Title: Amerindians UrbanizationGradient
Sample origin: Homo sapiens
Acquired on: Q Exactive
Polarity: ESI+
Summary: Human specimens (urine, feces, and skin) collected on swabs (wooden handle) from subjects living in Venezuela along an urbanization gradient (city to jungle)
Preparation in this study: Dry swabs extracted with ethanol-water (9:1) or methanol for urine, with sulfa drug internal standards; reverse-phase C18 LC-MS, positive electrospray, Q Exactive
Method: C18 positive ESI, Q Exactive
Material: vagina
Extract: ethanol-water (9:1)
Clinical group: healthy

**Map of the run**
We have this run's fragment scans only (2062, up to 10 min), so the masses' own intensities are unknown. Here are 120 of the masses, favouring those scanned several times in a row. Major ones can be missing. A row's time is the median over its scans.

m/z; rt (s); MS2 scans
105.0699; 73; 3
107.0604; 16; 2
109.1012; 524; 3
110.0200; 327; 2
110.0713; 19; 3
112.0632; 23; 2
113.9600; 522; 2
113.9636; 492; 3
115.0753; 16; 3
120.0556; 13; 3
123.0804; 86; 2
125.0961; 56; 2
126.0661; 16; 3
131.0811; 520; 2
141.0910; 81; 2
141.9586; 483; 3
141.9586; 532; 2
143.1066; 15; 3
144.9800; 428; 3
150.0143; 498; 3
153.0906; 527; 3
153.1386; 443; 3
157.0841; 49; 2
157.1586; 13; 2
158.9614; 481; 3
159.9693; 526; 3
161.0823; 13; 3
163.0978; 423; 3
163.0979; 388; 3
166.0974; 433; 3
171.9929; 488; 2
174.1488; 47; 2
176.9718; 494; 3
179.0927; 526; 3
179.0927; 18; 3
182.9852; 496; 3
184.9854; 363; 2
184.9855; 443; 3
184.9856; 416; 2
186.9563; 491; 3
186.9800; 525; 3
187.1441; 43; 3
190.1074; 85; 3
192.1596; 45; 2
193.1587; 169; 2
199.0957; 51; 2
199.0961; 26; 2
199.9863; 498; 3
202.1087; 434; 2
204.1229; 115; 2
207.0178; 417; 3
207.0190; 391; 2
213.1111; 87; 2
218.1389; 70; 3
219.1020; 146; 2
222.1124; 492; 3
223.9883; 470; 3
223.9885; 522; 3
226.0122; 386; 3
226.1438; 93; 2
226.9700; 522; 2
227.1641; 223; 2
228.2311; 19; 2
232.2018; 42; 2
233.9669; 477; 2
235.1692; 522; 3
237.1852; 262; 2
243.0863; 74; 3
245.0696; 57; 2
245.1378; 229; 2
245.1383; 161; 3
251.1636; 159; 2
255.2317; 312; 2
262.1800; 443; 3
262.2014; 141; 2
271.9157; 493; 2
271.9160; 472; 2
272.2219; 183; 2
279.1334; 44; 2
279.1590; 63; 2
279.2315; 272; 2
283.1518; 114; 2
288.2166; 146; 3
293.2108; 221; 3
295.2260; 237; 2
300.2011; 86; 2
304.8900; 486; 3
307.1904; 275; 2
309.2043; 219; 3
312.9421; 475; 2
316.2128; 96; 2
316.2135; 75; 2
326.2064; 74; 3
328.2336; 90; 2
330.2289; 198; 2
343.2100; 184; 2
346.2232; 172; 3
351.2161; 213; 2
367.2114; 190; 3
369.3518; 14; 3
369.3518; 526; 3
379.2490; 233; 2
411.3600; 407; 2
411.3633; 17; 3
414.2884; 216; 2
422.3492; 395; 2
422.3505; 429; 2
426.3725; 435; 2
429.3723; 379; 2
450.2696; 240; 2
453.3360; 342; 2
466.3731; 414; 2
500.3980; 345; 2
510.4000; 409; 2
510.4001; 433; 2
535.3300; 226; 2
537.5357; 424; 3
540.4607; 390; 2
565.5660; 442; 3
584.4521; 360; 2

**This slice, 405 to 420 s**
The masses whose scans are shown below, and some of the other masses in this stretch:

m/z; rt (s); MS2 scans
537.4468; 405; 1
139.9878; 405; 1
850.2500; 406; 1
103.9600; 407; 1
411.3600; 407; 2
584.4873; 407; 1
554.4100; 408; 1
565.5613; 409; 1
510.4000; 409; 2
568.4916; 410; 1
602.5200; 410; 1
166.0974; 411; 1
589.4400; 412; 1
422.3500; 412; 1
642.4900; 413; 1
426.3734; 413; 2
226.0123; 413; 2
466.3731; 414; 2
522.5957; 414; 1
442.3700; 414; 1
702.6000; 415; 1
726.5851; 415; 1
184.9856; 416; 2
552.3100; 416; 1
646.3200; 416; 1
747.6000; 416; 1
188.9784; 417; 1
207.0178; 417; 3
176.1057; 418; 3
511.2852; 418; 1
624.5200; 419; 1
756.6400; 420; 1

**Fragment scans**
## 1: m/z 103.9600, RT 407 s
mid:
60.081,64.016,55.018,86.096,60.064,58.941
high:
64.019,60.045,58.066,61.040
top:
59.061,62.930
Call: No confident match or formula.

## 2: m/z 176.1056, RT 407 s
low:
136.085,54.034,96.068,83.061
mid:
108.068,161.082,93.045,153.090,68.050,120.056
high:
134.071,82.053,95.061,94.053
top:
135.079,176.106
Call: Fragments with one fitting formula: 68.050 C4H6N+.

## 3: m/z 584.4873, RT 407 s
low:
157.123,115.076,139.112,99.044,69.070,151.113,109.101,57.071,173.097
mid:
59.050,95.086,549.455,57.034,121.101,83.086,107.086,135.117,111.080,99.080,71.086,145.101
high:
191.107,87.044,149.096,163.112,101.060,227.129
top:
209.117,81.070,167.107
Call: Tentative formulas, best first: C34H66NO6+ 0.80. Top candidate: [M+NH4]+ of C34H62O6. Under C34H66NO6+: fragment formulas: 227.129 C12H19O4+, 209.117 C12H17O3+, 191.107 C12H15O2+, 167.107 C10H15O2+, 163.112 C11H15O+, 149.096 C10H13O+, 145.101 C11H13+, 135.117 C10H15+, 111.080 C7H11O+, 107.086 C8H11+, 101.060 C5H9O2+, 99.080 C6H11O+, 95.086 C7H11+, 87.044 C4H7O2+, 83.086 C6H11+, 81.070 C6H9+, 71.086 C5H11+, 59.050 C3H7O+, 57.034 C3H5O+.

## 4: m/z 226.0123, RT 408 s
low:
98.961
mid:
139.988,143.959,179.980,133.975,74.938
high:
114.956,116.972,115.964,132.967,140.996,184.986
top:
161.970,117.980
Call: Likely inorganic or metal-containing ion.

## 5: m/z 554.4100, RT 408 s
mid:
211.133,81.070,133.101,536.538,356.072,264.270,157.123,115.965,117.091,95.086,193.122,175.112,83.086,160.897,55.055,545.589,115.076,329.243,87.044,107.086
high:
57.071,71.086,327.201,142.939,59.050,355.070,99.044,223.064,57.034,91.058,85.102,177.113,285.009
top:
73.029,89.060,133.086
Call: Fragments with one fitting formula: 157.123 C9H17O2+, 133.101 C10H13+, 95.086 C7H11+, 89.060 C4H9O2+, 85.102 C6H13+, 83.086 C6H11+, 81.070 C6H9+, 73.029 C3H5O2+, 71.086 C5H11+, 59.050 C3H7O+, 57.071 C4H9+, 57.034 C3H5O+, 55.055 C4H7+.

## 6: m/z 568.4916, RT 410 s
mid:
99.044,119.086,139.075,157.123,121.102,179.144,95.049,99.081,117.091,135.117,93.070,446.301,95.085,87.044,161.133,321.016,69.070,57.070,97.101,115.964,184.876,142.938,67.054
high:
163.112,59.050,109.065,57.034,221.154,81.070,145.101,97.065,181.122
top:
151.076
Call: Tentative formulas, best first: C34H66NO5+ 0.65. Top candidate: [M+NH4]+ of C34H62O5. Under C34H66NO5+: assigned ions: 221.154 C14H21O2+, 181.122 C11H17O2+, 179.144 C12H19O+, 163.112 C11H15O+, 161.133 C12H17+, 157.123 C9H17O2+, 151.076 C9H11O2+, 145.101 C11H13+, 139.075 C8H11O2+, 135.117 C10H15+, 119.086 C9H11+, 117.091 C6H13O2+, 109.065 C7H9O+, 99.081 C6H11O+, 99.044 C5H7O2+, 97.101 C7H13+, 97.065 C6H9O+, 95.085 C7H11+, 95.049 C6H7O+, 93.070 C7H9+, 87.044 C4H7O2+, 81.070 C6H9+, 69.070 C5H9+, 67.054 C5H7+, 59.050 C3H7O+, 57.070 C4H9+, 57.034 C3H5O+.

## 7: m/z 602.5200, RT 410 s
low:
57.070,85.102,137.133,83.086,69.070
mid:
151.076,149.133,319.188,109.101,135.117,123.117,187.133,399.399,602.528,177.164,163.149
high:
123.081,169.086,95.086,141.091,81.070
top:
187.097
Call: Fragments with one fitting formula: 163.149 C12H19+, 149.133 C11H17+, 135.117 C10H15+, 123.117 C9H15+, 109.101 C8H13+, 95.086 C7H11+, 81.070 C6H9+.

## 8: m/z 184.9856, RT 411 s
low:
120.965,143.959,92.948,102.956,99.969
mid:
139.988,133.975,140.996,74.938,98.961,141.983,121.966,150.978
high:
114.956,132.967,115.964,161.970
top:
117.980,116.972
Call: Likely inorganic or metal-containing ion.

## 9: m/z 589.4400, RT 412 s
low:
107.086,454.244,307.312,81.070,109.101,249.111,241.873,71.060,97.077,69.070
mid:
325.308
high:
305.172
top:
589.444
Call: Fragments with one fitting formula: 109.101 C8H13+, 107.086 C8H11+, 97.077 C5H9N2+, 81.070 C6H9+, 71.060 C3H7N2+, 69.070 C5H9+.

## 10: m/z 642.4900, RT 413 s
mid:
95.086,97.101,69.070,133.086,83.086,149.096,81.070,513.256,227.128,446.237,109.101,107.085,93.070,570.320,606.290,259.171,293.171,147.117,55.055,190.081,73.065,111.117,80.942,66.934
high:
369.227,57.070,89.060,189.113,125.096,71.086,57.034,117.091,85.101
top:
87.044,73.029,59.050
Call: Best ion formula, uncertain: C36H68NO8+. This ion alone may not settle the call.
Fragment ions: 369.227 = C20H33O6+; 227.128 = C12H19O4+; 189.113 = C9H17O4+; 149.096 = C10H13O+; 147.117 = C11H15+; 125.096 = C8H13O+; 117.091 = C6H13O2+; 111.117 = C8H15+; 109.101 = C8H13+; 107.085 = C8H11+; 97.101 = C7H13+; 95.086 = C7H11+; 93.070 = C7H9+; 87.044 = C4H7O2+; 85.101 = C6H13+; 83.086 = C6H11+; 81.070 = C6H9+; 73.065 = C4H9O+; 73.029 = C3H5O2+; 71.086 = C5H11+; 69.070 = C5H9+; 59.050 = C3H7O+; 57.070 = C4H9+; 57.034 = C3H5O+; 55.055 = C4H7+

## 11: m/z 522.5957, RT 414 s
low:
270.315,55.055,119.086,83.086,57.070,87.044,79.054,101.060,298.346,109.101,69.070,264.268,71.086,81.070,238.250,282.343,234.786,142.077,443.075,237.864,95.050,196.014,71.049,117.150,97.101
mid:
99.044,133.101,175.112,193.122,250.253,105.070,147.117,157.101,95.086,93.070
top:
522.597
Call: Best ion formula, uncertain: C36H76N+. This scan alone may not settle the call.

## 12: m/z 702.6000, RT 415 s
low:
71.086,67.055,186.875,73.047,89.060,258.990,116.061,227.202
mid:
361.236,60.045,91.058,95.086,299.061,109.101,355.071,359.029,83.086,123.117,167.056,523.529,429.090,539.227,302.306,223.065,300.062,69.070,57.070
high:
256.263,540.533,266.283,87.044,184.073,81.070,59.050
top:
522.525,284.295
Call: Fragments with one fitting formula: 123.117 C9H15+, 109.101 C8H13+, 95.086 C7H11+, 87.044 C4H7O2+, 83.086 C6H11+, 81.070 C6H9+, 60.045 C2H6NO+, 59.050 C3H7O+.

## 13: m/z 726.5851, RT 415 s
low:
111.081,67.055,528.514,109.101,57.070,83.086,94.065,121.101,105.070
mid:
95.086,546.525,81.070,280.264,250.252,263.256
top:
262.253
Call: Lipid HexCer 36:2;O2 (C42H79NO8, [M+H]+); chains and positions are not fixed.
Fragment ions: 546.525 = C36H68NO2+ (C6H12O6 lost); 280.264 = C18H34NO+; 262.253 = C18H32N+; 250.252 = C17H32N+; 95.086 = C7H11+; 81.070 = C6H9+

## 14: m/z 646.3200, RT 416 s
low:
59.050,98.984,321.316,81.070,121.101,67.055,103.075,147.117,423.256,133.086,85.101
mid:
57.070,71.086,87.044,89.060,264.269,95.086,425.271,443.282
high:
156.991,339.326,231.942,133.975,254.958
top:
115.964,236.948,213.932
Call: Fragments with one fitting formula: 89.060 C4H9O2+, 87.044 C4H7O2+, 71.086 C5H11+, 57.070 C4H9+.

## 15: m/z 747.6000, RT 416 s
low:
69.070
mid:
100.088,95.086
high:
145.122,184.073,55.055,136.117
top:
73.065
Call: Tentative formulas, best first: C41H84N2O7P+ 0.47. Fragments with one fitting formula: 95.086 C7H11+, 73.065 C4H9O+, 55.055 C4H7+.

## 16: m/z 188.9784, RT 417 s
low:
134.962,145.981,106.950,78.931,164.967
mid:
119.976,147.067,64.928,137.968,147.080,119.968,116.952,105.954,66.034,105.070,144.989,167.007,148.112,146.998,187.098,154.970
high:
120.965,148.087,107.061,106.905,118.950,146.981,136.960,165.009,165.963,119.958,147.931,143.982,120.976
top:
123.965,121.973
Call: Likely inorganic or metal-containing ion.

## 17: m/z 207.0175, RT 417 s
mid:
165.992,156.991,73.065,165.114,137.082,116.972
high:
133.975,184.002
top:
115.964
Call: Likely inorganic or metal-containing ion. This scan alone may not settle the call.

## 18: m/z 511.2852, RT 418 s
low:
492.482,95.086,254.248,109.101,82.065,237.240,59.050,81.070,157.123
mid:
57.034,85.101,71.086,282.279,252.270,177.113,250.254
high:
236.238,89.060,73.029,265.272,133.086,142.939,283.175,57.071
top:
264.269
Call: Tentative formulas, best first: C22H43N2O11+ 0.19. Fragments with one fitting formula: 133.086 C6H13O3+, 89.060 C4H9O2+, 85.101 C6H13+, 73.029 C3H5O2+, 71.086 C5H11+, 57.071 C4H9+, 57.034 C3H5O+.

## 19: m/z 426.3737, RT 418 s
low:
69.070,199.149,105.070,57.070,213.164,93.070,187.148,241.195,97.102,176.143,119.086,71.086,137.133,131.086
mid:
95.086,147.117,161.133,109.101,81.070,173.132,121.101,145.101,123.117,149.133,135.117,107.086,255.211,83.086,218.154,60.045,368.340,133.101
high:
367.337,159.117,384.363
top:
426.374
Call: Best ion formula, uncertain: C29H48NO+. Class: Steroids and steroid derivatives.
Fragment ions: 426.374 = C29H48NO+ precursor; 384.363 = C27H46N+ (C2H2O lost); 367.337 = C27H43+ (C2H5NO lost); 255.211 = C19H27+ (C10H21NO lost); 241.195 = C18H25+ (C11H23NO lost); 218.154 = C14H20NO+; 213.164 = C16H21+; 199.149 = C15H19+; 187.148 = C14H19+; 176.143 = C12H18N+; 173.132 = C13H17+; 161.133 = C12H17+; 159.117 = C12H15+; 149.133 = C11H17+; 147.117 = C11H15+; 145.101 = C11H13+; 137.133 = C10H17+; 135.117 = C10H15+; 133.101 = C10H13+; 131.086 = C10H11+; 123.117 = C9H15+; 119.086 = C9H11+; 109.101 = C8H13+; 107.086 = C8H11+; 105.070 = C8H9+; 97.102 = C7H13+; 95.086 = C7H11+; 93.070 = C7H9+; 83.086 = C6H11+; 81.070 = C6H9+; 71.086 = C5H11+; 69.070 = C5H9+; 60.045 = C2H6NO+; 57.070 = C4H9+
Chance of each structure: CC(=O)NC1CCC2(C)C(=CC=C3C2CCC2(C)C3CCC2C(C)CCCC(C)C)C1 as [M+H]+: 7%; CC(=O)NC1CC2C3CCC(C(C)CCCC(C)C)C3(C)CCC2C2(C)CCC(O)CC12O as [M+H-2H2O]+: 4%; not listed: 89%

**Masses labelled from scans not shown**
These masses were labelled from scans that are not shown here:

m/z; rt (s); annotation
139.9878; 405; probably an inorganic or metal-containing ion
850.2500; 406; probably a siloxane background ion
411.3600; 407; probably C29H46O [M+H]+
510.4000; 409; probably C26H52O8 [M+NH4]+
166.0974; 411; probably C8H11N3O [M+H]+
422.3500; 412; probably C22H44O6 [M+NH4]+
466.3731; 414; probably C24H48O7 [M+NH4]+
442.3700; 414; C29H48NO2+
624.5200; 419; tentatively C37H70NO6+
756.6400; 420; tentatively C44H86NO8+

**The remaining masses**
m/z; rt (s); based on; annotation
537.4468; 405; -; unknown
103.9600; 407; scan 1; unknown
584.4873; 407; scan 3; unknown
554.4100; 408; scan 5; unknown
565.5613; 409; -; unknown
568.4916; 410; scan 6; unknown
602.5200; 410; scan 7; unknown
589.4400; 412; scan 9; unknown
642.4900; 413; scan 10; tentatively C36H68NO8+
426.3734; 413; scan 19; tentatively C29H48NO+
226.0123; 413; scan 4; probably an inorganic or metal-containing ion
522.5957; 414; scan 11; tentatively C36H76N+
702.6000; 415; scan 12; unknown
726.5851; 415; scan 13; HexCer 36:2;O2, C42H79NO8 [M+H]+
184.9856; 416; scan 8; probably an inorganic or metal-containing ion
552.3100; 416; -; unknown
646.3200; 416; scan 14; unknown
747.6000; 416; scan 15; unknown
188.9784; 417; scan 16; probably an inorganic or metal-containing ion
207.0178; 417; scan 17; probably an inorganic or metal-containing ion
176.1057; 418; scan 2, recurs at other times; unknown (perhaps background, or a peak's tail)
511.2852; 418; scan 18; unknown